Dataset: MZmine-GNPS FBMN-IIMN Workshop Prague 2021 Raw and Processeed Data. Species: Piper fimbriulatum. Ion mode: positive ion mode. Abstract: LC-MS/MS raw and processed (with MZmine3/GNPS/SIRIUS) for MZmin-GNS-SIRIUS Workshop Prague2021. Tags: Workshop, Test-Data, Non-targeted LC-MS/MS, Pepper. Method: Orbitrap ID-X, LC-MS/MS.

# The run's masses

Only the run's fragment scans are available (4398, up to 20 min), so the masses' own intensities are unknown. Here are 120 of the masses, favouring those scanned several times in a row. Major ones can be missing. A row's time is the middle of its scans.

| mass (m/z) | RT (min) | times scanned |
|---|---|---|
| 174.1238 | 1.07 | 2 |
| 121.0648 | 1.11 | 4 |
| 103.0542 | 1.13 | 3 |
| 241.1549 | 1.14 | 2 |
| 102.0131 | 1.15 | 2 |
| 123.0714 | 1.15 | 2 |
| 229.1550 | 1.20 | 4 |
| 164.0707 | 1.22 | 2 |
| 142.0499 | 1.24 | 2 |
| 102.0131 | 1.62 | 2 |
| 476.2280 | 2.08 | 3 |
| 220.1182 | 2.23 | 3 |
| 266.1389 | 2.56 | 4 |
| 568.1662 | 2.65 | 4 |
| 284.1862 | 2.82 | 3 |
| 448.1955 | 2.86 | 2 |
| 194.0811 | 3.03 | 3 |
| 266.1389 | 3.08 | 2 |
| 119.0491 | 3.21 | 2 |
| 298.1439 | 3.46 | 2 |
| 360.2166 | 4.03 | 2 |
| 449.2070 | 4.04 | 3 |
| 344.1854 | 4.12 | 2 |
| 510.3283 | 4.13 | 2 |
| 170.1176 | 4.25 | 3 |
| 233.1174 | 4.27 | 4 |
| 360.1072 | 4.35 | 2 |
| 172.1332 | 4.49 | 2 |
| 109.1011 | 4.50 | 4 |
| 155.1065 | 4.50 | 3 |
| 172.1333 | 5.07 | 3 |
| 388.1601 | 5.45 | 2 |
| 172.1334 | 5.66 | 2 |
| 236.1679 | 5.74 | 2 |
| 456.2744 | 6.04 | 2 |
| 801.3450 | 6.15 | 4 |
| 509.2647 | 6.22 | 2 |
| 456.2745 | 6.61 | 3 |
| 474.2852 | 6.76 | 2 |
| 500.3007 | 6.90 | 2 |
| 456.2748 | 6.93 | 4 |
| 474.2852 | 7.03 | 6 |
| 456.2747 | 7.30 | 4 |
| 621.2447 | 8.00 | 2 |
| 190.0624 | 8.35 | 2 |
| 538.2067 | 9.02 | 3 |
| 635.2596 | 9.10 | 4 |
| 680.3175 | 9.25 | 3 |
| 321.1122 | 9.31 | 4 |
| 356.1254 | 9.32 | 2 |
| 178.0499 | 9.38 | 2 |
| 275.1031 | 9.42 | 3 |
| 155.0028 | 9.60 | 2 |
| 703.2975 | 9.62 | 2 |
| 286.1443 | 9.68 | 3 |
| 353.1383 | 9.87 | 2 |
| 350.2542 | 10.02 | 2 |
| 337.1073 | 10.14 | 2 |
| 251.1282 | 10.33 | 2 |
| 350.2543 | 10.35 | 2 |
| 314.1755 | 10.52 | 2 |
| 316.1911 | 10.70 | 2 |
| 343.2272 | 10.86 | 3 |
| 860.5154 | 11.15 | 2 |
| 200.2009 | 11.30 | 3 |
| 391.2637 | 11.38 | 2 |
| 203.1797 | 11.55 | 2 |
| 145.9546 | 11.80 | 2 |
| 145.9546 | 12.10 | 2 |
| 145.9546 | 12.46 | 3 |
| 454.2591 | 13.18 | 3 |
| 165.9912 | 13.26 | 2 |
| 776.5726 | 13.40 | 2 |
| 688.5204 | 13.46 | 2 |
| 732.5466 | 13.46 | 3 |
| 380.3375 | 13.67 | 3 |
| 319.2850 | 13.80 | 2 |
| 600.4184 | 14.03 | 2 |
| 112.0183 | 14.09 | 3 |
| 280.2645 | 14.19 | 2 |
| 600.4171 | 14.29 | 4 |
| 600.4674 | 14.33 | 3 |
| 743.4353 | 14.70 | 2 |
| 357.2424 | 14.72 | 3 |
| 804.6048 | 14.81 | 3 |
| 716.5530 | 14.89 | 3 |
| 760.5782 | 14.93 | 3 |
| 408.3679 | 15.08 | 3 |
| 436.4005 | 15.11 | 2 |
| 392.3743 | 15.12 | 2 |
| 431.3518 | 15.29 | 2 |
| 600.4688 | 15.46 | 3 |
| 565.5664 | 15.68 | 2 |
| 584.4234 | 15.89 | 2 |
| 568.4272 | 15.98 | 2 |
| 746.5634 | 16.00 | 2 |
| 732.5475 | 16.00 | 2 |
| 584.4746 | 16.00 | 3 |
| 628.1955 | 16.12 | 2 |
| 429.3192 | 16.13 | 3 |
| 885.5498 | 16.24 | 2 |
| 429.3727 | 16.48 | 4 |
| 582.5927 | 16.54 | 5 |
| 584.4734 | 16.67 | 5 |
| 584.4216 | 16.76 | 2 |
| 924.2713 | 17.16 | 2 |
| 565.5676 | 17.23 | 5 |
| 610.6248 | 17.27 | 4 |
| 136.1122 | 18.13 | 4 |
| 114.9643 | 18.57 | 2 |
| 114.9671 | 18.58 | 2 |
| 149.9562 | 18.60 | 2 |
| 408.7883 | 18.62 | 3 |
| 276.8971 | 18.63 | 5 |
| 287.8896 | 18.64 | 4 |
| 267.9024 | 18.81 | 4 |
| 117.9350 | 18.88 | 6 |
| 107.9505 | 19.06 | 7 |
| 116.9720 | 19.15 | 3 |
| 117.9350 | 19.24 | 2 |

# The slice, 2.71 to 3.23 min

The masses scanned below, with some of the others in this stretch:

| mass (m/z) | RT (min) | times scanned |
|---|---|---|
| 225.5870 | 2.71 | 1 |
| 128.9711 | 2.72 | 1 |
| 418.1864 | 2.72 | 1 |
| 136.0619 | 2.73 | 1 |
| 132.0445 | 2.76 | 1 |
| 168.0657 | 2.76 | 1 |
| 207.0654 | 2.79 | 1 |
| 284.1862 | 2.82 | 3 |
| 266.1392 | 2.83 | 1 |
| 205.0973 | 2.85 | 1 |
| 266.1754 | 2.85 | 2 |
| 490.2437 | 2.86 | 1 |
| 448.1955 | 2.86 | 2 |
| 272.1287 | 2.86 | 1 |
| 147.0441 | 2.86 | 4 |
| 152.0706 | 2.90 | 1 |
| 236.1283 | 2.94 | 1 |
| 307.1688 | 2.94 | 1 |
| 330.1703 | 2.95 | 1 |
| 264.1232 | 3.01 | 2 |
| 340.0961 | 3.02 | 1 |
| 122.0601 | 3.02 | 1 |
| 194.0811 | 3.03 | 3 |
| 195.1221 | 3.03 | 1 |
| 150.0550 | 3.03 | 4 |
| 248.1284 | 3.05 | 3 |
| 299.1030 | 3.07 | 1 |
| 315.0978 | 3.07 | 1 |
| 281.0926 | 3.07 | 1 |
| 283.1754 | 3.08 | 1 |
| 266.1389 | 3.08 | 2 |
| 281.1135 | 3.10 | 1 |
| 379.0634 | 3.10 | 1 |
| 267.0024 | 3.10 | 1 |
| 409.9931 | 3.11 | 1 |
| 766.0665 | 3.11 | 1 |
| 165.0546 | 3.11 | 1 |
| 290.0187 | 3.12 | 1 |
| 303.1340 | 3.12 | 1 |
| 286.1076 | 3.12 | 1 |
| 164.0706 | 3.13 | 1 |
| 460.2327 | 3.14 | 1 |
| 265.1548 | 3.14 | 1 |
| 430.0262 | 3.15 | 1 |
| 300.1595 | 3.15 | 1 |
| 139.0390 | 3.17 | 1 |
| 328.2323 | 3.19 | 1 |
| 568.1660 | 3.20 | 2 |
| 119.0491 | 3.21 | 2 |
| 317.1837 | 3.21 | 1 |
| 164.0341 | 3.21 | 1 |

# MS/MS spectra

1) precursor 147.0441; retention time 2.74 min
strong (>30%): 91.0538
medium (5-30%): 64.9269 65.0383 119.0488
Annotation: Composition C9H7O2+; not identified further. May be an in-source fragment. Confidence 1.00.
Annotated peaks:
- 65.0383: C5H5+ (loss of C4H2O2)
- 91.0538: C7H7+ (loss of C2O2)
- 119.0488: C8H7O+ (loss of CO)

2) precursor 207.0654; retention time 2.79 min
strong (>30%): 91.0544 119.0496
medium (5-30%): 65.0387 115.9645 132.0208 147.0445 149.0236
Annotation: Sinapic acid, COc1cc(C=CC(=O)O)cc(OC)c1O or a close isomer (C11H12O5, [M+H-H2O]+). Confidence 0.97. Class: Cinnamic acids and derivatives.
Annotated peaks:
- 65.0387: C5H5+
- 91.0544: C7H7+
- 119.0496: C8H7O+ (loss of C3H4O3)
- 147.0445: C9H7O2+ (loss of C2H4O2)
- 149.0236: C8H5O3+ (loss of C3H6O)
Structure candidates for C11H12O5 [M+H-H2O]+, most likely first:
- Sinapic acid, COc1cc(C=CC(=O)O)cc(OC)c1O (46%)
- other (54%)

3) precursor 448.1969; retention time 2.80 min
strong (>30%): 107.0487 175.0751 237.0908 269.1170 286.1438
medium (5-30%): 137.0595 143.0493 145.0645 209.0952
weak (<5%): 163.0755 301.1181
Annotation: Composition C23H30NO8+; not identified further. Confidence 1.00. Class: Isoquinolines and derivatives.
Annotated peaks:
- 107.0487: C7H7O+
- 137.0595: C8H9O2+
- 143.0493: C10H7O+
- 145.0645: C10H9O+
- 163.0755: C10H11O2+
- 175.0751: C11H11O2+
- 209.0952: C15H13O+
- 237.0908: C16H13O2+
- 269.1170: C17H17O3+
- 286.1438: C17H20NO3+

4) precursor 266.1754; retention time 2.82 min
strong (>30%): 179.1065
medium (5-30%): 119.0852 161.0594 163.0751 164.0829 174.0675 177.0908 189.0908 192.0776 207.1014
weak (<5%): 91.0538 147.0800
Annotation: Composition C15H24NO3+; not identified further. Confidence 1.00.
Annotated peaks:
- 91.0538: C7H7+
- 119.0852: C9H11+
- 147.0800: C10H11O+
- 163.0751: C10H11O2+
- 164.0829: C10H12O2+•
- 177.0908: C11H13O2+ (loss of C4H11NO)
- 179.1065: C11H15O2+ (loss of C4H9NO)
- 189.0908: C12H13O2+
- 192.0776: C11H12O3+•
- 207.1014: C12H15O3+ (loss of C3H9N)

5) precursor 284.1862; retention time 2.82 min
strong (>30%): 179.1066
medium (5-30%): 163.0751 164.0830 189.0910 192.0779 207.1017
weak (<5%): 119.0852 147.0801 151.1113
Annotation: Likely formula C15H22O4 ([M+NH4]+, ion C15H26NO4+). Confidence 0.89.
Annotated peaks:
- 119.0852: C9H11+
- 147.0801: C10H11O+
- 151.1113: C10H15O+
- 164.0830: C10H12O2+•
- 179.1066: C11H15O2+
- 189.0910: C12H13O2+
- 207.1017: C12H15O3+

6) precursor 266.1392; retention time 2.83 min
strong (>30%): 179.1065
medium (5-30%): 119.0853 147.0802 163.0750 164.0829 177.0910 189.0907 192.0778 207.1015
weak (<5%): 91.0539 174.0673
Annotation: Composition C14H20NO4+; not identified further. Confidence 0.98.
Annotated peaks:
- 91.0539: C7H7+
- 119.0853: C9H11+
- 147.0802: C10H11O+
- 163.0750: C10H11O2+
- 164.0829: C10H12O2+•
- 177.0910: C11H13O2+ (loss of C3H7NO2)
- 179.1065: C11H15O2+ (loss of C3H5NO2)
- 189.0907: C12H13O2+ (loss of C2H7NO2)
- 207.1015: C12H15O3+ (loss of C2H5NO)

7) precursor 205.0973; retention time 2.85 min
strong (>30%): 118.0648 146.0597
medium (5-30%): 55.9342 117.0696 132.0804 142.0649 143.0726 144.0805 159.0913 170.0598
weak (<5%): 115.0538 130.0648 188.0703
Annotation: C11H12N2O2, seen as [M+H]+. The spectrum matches Tryptophan, NC(Cc1c[nH]c2ccccc12)C(=O)O (MSI level 2). Belongs to Organoheterocyclic compounds > Indoles and derivatives.
Annotated peaks:
- 115.0538: C9H7+ (loss of C2H6N2O2)
- 117.0696: C9H9+ (loss of C2H4N2O2)
- 118.0648: C8H8N+ (loss of C3H5NO2)
- 130.0648: C9H8N+ indolylmethyl (quinolinium)
- 132.0804: C9H10N+ (loss of C2H3NO2)
- 142.0649: C10H8N+ (loss of CH5NO2)
- 144.0805: C10H10N+ (loss of CH3NO2)
- 146.0597: C9H8NO+ (loss of C2H5NO)
- 159.0913: C10H11N2+ tryptophan immonium
- 170.0598: C11H8NO+ (loss of H2O + NH3)
- 188.0703: C11H10NO2+ (loss of NH3)

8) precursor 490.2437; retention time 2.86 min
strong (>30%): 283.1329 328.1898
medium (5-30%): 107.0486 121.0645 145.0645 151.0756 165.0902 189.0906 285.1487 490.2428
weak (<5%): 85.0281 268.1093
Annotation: Ion formula probably C26H36NO8+. Confidence 0.74.
Annotated peaks:
- 85.0281: C4H5O2+
- 107.0486: C7H7O+
- 121.0645: C8H9O+
- 145.0645: C10H9O+
- 151.0756: C9H11O2+
- 165.0902: C10H13O2+
- 189.0906: C12H13O2+
- 283.1329: C18H19O3+
- 285.1487: C18H21O3+
- 328.1898: C20H26NO3+
- 490.2428: C26H36NO8+ (precursor)

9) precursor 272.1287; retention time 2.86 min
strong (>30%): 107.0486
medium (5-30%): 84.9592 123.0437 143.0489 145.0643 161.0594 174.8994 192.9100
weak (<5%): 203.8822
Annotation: Neutral formula C16H17NO3 ([M+H]+); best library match Higenamine, SMILES Oc1ccc(CC2NCCc3cc(O)c(O)cc32)cc1. (Organoheterocyclic compounds / Isoquinolines and derivatives).
Annotated peaks:
- 107.0486: C7H7O+ hydroxybenzyl
- 123.0437: C7H7O2+
- 143.0489: C10H7O+
- 145.0643: C10H9O+
- 161.0594: C10H9O2+

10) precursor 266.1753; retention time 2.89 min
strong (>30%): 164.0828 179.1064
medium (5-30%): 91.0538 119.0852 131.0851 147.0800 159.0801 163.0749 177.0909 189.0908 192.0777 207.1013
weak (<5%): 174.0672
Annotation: Composition C15H24NO3+; not identified further. Confidence 1.00.
Annotated peaks:
- 91.0538: C7H7+
- 119.0852: C9H11+
- 131.0851: C10H11+
- 147.0800: C10H11O+
- 163.0749: C10H11O2+
- 164.0828: C10H12O2+•
- 177.0909: C11H13O2+ (loss of C4H11NO)
- 179.1064: C11H15O2+ (loss of C4H9NO)
- 189.0908: C12H13O2+
- 207.1013: C12H15O3+ (loss of C3H9N)

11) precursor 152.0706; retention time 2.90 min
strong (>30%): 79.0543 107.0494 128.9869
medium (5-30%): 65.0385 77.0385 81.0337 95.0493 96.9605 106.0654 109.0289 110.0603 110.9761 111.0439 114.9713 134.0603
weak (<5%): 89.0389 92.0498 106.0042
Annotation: Composition C8H10NO2+; not identified further. Confidence 1.00.
Annotated peaks:
- 65.0385: C5H5+ (loss of C3H5NO2)
- 77.0385: C6H5+ (loss of C2H5NO2)
- 79.0543: C6H7+ (loss of C2H3NO2)
- 81.0337: C5H5O+ (loss of C3H5NO)
- 89.0389: C7H5+ (loss of CH5NO2)
- 92.0498: C6H6N+ (loss of C2H4O2)
- 95.0493: C6H7O+ (loss of C2H3NO)
- 106.0654: C7H8N+ (loss of CH2O2)
- 107.0494: C7H7O+ (loss of CH3NO)
- 109.0289: C6H5O2+ (loss of C2H5N)
- 110.0603: C6H8NO+ (loss of C2H2O)
- 111.0439: C6H7O2+ (loss of C2H3N)
- 134.0603: C8H8NO+ (loss of H2O)

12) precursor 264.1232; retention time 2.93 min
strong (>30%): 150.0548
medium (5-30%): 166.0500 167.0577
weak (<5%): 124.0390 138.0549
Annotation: Likely formula C14H17NO4 ([M+H]+, ion C14H18NO4+). Confidence 0.77.
Annotated peaks:
- 124.0390: C6H6NO2+
- 138.0549: C7H8NO2+
- 150.0548: C8H8NO2+
- 166.0500: C8H8NO3+ (loss of C6H10O)
- 167.0577: C8H9NO3+•

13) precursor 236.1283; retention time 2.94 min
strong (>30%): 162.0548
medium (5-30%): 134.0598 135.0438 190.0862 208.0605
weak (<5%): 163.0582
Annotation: Composition C13H18NO3+; not identified further. Confidence 0.98.
Annotated peaks:
- 134.0598: C8H8NO+
- 135.0438: C8H7O2+
- 162.0548: C9H8NO2+ (loss of C4H10O)
- 190.0862: C11H12NO2+ (loss of C2H6O)

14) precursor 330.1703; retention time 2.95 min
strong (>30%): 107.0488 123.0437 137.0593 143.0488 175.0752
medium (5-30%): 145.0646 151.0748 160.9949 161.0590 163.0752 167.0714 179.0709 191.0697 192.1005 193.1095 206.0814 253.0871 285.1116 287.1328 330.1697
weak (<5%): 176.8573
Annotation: Likely formula C19H24NO4 ([M]+, ion C19H24NO4+). Confidence 0.90. Class: Isoquinolines and derivatives.
Annotated peaks:
- 107.0488: C7H7O+
- 123.0437: C7H7O2+
- 137.0593: C8H9O2+
- 143.0488: C10H7O+
- 145.0646: C10H9O+
- 151.0748: C9H11O2+
- 161.0590: C10H9O2+
- 163.0752: C10H11O2+
- 175.0752: C11H11O2+
- 191.0697: C11H11O3+
- 192.1005: C11H14NO2+
- 206.0814: C11H12NO3+
- 285.1116: C17H17O4+ (loss of C2H7N)
- 330.1697: C19H24NO4+ (precursor)
Structure candidates for C19H24NO4 [M]+, most likely first:
- COc1cc2c(cc1O)C(Cc1ccc(O)c(O)c1)[N+](C)(C)CC2 (15%)
- COc1cc2c(cc1O)CC[N+](C)(C)C2Cc1ccc(O)c(O)c1 (in silico) (14%)
- other (71%)

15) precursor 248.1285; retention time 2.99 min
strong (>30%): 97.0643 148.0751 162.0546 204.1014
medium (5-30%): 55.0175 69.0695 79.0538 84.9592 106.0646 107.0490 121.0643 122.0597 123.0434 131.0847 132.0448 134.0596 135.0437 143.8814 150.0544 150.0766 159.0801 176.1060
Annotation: Composition C14H18NO3+; not identified further. Confidence 0.98.
Annotated peaks:
- 55.0175: C3H3O+
- 69.0695: C5H9+
- 79.0538: C6H7+
- 97.0643: C6H9O+
- 106.0646: C7H8N+
- 107.0490: C7H7O+
- 121.0643: C8H9O+
- 122.0597: C7H8NO+
- 123.0434: C7H7O2+
- 131.0847: C10H11+
- 132.0448: C8H6NO+
- 134.0596: C8H8NO+
- 135.0437: C8H7O2+
- 148.0751: C9H10NO+
- 150.0544: C8H8NO2+ (loss of C6H10O)
- 159.0801: C11H11O+ (loss of C3H7NO2)
- 162.0546: C9H8NO2+ (loss of C5H10O)
- 176.1060: C11H14NO+ (loss of C3H4O2)
- 204.1014: C12H14NO2+ (loss of C2H4O)

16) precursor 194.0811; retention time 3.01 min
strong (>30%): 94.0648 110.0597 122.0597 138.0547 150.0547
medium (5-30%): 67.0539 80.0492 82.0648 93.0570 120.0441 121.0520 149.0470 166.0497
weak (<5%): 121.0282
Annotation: Composition C10H12NO3+; not identified further. Confidence 0.99.
Annotated peaks:
- 67.0539: C5H7+
- 80.0492: C5H6N+
- 82.0648: C5H8N+
- 94.0648: C6H8N+
- 110.0597: C6H8NO+ (loss of C4H4O2)
- 120.0441: C7H6NO+ (loss of C3H6O2)
- 121.0282: C7H5O2+ (loss of C3H7NO)
- 121.0520: C7H7NO+•
- 122.0597: C7H8NO+ (loss of C3H4O2)
- 138.0547: C7H8NO2+ (loss of C3H4O)
- 150.0547: C8H8NO2+ (loss of C2H4O)
- 166.0497: C8H8NO3+ (loss of C2H4)

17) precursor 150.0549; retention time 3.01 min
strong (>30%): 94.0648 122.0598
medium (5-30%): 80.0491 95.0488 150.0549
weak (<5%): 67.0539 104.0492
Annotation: Composition C8H8NO2+; not identified further. Confidence 1.00. Class: Pyridines and derivatives.
Annotated peaks:
- 67.0539: C5H7+ (loss of C3HNO2)
- 80.0491: C5H6N+ (loss of C3H2O2)
- 94.0648: C6H8N+ (loss of C2O2)
- 95.0488: C6H7O+ (loss of C2HNO)
- 104.0492: C7H6N+ (loss of CH2O2)
- 122.0598: C7H8NO+ (loss of CO)
- 150.0549: C8H8NO2+ (precursor)

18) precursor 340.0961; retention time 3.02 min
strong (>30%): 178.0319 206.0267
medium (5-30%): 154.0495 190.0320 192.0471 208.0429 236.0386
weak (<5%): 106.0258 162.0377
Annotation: Ion formula probably C14H18N3O5S+. Confidence 0.86.
Annotated peaks:
- 154.0495: C7H8NO3+
- 162.0377: C9H8NS+
- 178.0319: C9H8NOS+
- 190.0320: C10H8NOS+
- 192.0471: C10H10NOS+
- 206.0267: C10H8NO2S+
- 208.0429: C10H10NO2S+

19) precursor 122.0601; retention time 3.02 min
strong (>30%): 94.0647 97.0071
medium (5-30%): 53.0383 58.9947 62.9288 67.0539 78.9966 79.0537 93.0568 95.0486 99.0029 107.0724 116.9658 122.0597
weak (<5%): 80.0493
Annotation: Ion formula probably C7H8NO+. This scan alone may not settle the call. Confidence 0.87.
Annotated peaks:
- 53.0383: C4H5+ (loss of C3H3NO)
- 67.0539: C5H7+ (loss of C2HNO)
- 79.0537: C6H7+ (loss of HNCO)
- 80.0493: C5H6N+ (loss of C2H2O)
- 94.0647: C6H8N+ (loss of CO)
- 95.0486: C6H7O+ (loss of HCN)
- 122.0597: C7H8NO+ (precursor)

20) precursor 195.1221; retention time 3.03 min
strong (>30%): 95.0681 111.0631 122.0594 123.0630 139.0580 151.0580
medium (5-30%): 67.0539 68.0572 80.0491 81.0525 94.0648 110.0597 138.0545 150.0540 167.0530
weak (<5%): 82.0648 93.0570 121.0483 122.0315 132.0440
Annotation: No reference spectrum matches. No formula scored well. Mass differences fit C4H8 to 139.0580. Fragments with one fitting formula: 122.0594 C7H8NO+, 110.0597 C6H8NO+, 94.0648 C6H8N+, 80.0491 C5H6N+.

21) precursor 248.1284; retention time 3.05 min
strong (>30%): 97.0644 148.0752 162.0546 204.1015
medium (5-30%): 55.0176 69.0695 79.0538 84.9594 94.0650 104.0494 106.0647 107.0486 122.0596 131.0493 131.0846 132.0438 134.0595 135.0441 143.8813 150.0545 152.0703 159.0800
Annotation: Composition C14H18NO3+; not identified further. Confidence 0.98.
Annotated peaks:
- 55.0176: C3H3O+
- 69.0695: C5H9+
- 79.0538: C6H7+
- 94.0650: C6H8N+
- 97.0644: C6H9O+
- 104.0494: C7H6N+
- 106.0647: C7H8N+
- 107.0486: C7H7O+
- 122.0596: C7H8NO+
- 131.0493: C9H7O+
- 131.0846: C10H11+
- 132.0438: C8H6NO+
- 134.0595: C8H8NO+
- 135.0441: C8H7O2+
- 148.0752: C9H10NO+
- 150.0545: C8H8NO2+ (loss of C6H10O)
- 152.0703: C8H10NO2+ (loss of C6H8O)
- 159.0800: C11H11O+ (loss of C3H7NO2)
- 162.0546: C9H8NO2+ (loss of C5H10O)
- 204.1015: C12H14NO2+ (loss of C2H4O)

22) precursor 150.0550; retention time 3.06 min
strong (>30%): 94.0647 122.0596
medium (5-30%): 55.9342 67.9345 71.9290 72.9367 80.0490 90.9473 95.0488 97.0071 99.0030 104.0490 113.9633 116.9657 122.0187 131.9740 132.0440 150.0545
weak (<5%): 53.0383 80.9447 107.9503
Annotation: Composition C8H8NO2+; not identified further. Confidence 1.00.
Annotated peaks:
- 53.0383: C4H5+ (loss of C4H3NO2)
- 80.0490: C5H6N+ (loss of C3H2O2)
- 94.0647: C6H8N+ (loss of C2O2)
- 95.0488: C6H7O+ (loss of C2HNO)
- 104.0490: C7H6N+ (loss of CH2O2)
- 122.0596: C7H8NO+ (loss of CO)
- 132.0440: C8H6NO+ (loss of H2O)
- 150.0545: C8H8NO2+ (precursor)

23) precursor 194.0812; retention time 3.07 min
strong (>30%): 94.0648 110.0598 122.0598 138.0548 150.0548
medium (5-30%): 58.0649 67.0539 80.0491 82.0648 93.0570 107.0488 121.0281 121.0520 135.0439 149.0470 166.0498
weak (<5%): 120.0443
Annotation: Composition C10H12NO3+; not identified further. Confidence 0.99.
Annotated peaks:
- 58.0649: C3H8N+
- 67.0539: C5H7+
- 80.0491: C5H6N+
- 82.0648: C5H8N+
- 94.0648: C6H8N+
- 107.0488: C7H7O+ (loss of C3H5NO2)
- 110.0598: C6H8NO+ (loss of C4H4O2)
- 120.0443: C7H6NO+ (loss of C3H6O2)
- 121.0281: C7H5O2+ (loss of C3H7NO)
- 122.0598: C7H8NO+ (loss of C3H4O2)
- 135.0439: C8H7O2+ (loss of C2H5NO)
- 138.0548: C7H8NO2+ (loss of C3H4O)
- 150.0548: C8H8NO2+ (loss of C2H4O)
- 166.0498: C8H8NO3+ (loss of C2H4)

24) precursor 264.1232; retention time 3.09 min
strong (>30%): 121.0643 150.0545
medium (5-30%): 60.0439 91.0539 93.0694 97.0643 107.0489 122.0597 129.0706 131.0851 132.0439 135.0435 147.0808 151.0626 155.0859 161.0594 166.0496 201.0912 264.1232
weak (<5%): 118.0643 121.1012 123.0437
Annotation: Likely formula C14H17NO4 ([M+H]+, ion C14H18NO4+). Confidence 0.70.
Annotated peaks:
- 60.0439: C2H6NO+
- 91.0539: C7H7+
- 93.0694: C7H9+
- 97.0643: C6H9O+
- 107.0489: C7H7O+
- 118.0643: C8H8N+
- 121.0643: C8H9O+
- 121.1012: C9H13+
- 122.0597: C7H8NO+
- 123.0437: C7H7O2+
- 131.0851: C10H11+
- 132.0439: C8H6NO+
- 135.0435: C8H7O2+
- 147.0808: C10H11O+
- 150.0545: C8H8NO2+
- 155.0859: C12H11+
- 161.0594: C10H9O2+
- 166.0496: C8H8NO3+ (loss of C6H10O)
- 201.0912: C13H13O2+ (loss of CH5NO2)
- 264.1232: C14H18NO4+ (precursor)

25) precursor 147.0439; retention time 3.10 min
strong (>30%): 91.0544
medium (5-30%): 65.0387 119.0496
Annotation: Composition C9H7O2+; not identified further. Confidence 1.00.
Annotated peaks:
- 65.0387: C5H5+ (loss of C4H2O2)
- 91.0544: C7H7+ (loss of C2O2)
- 119.0496: C8H7O+ (loss of CO)

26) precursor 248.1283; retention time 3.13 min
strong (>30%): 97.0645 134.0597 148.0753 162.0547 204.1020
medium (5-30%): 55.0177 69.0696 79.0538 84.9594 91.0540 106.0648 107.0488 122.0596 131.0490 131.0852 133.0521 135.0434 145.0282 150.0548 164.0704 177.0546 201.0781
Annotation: Composition C14H18NO3+; not identified further. Confidence 0.98.
Annotated peaks:
- 55.0177: C3H3O+
- 69.0696: C5H9+
- 79.0538: C6H7+
- 91.0540: C7H7+
- 97.0645: C6H9O+
- 106.0648: C7H8N+
- 107.0488: C7H7O+
- 122.0596: C7H8NO+
- 131.0490: C9H7O+
- 131.0852: C10H11+
- 133.0521: C8H7NO+•
- 134.0597: C8H8NO+
- 135.0434: C8H7O2+
- 145.0282: C9H5O2+
- 148.0753: C9H10NO+
- 150.0548: C8H8NO2+ (loss of C6H10O)
- 162.0547: C9H8NO2+ (loss of C5H10O)
- 164.0704: C9H10NO2+ (loss of C5H8O)
- 177.0546: C10H9O3+ (loss of C4H9N)
- 201.0781: C12H11NO2+•
- 204.1020: C12H14NO2+ (loss of C2H4O)

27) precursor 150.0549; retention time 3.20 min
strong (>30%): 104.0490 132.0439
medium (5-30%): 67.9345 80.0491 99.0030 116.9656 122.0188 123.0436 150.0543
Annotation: Likely formula C8H7NO2 ([M+H]+, ion C8H8NO2+). Confidence 0.92.
Annotated peaks:
- 80.0491: C5H6N+ (loss of C3H2O2)
- 104.0490: C7H6N+ (loss of CH2O2)
- 123.0436: C7H7O2+ (loss of HCN)
- 132.0439: C8H6NO+ (loss of H2O)
- 150.0543: C8H8NO2+ (precursor)
Structure candidates for C8H7NO2 [M+H]+, most likely first:
- 5,6-Dihydroxyindole, Oc1cc2cc[nH]c2cc1O (27%)
- 3H-indole-2,3-diol, OC1=Nc2ccccc2C1O (4%)
- other (69%)

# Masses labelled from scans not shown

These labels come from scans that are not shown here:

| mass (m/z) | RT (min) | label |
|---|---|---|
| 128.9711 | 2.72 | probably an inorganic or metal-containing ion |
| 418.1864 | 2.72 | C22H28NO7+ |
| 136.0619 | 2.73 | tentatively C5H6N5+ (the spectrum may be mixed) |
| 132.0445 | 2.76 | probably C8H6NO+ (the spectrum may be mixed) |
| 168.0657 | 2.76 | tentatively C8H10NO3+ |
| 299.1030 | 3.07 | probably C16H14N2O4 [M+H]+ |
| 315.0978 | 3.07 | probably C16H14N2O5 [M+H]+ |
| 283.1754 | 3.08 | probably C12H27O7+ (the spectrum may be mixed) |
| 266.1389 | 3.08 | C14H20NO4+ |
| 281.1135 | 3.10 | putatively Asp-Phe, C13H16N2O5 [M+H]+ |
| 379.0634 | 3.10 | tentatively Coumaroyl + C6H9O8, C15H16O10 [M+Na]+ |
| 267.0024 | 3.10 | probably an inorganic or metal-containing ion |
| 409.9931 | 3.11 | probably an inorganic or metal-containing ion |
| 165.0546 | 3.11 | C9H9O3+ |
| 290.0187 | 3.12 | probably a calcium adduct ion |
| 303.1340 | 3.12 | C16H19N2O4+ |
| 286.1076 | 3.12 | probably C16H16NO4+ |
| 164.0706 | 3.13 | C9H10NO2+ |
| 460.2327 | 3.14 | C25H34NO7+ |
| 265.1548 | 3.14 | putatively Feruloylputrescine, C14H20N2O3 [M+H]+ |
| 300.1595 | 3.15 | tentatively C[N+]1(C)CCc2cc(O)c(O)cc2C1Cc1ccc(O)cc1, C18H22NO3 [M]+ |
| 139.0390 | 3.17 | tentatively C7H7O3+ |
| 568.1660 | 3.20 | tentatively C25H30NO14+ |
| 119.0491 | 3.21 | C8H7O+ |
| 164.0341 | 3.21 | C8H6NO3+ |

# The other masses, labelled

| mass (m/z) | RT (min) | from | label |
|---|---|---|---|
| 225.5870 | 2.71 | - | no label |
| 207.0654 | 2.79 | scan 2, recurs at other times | Sinapic acid or an isomer, C11H12O5 [M+H-H2O]+ (perhaps background, or a peak's tail) |
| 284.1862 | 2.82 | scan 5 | probably C15H22O4 [M+NH4]+ |
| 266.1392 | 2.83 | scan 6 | C14H20NO4+ |
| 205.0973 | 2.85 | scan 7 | putatively Tryptophan, C11H12N2O2 [M+H]+ |
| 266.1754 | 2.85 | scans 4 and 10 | C15H24NO3+ |
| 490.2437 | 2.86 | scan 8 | tentatively C26H36NO8+ |
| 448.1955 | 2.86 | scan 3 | C23H30NO8+ |
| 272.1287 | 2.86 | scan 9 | putatively Higenamine, C16H17NO3 [M+H]+ |
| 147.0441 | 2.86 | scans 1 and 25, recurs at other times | C9H7O2+ (perhaps background, or a peak's tail) |
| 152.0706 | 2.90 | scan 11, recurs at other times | C8H10NO2+ (perhaps background, or a peak's tail) |
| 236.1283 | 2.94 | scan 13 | C13H18NO3+ |
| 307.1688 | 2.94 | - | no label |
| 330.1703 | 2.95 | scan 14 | probably C19H24NO4 [M]+ |
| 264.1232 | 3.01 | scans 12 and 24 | probably C14H17NO4 [M+H]+ |
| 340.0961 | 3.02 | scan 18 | tentatively C14H18N3O5S+ |
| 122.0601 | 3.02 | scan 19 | tentatively C7H8NO+ |
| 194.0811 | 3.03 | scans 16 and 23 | C10H12NO3+ |
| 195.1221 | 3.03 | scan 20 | no label |
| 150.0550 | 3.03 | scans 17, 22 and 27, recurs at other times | probably C8H7NO2 [M+H]+ (perhaps background, or a peak's tail) |
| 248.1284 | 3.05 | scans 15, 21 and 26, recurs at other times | C14H18NO3+ (perhaps background, or a peak's tail) |
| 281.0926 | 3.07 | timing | probably [M+H-H2O]+ of the molecule that gives 299.1030 (C16H14N2O4) |
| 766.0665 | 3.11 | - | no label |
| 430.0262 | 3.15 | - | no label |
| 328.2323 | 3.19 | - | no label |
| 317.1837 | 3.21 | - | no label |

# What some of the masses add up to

- At 3.07 min, 2 masses probably come from one molecule, C16H14N2O4: 299.1030 [M+H]+ and 281.0926 [M+H-H2O]+.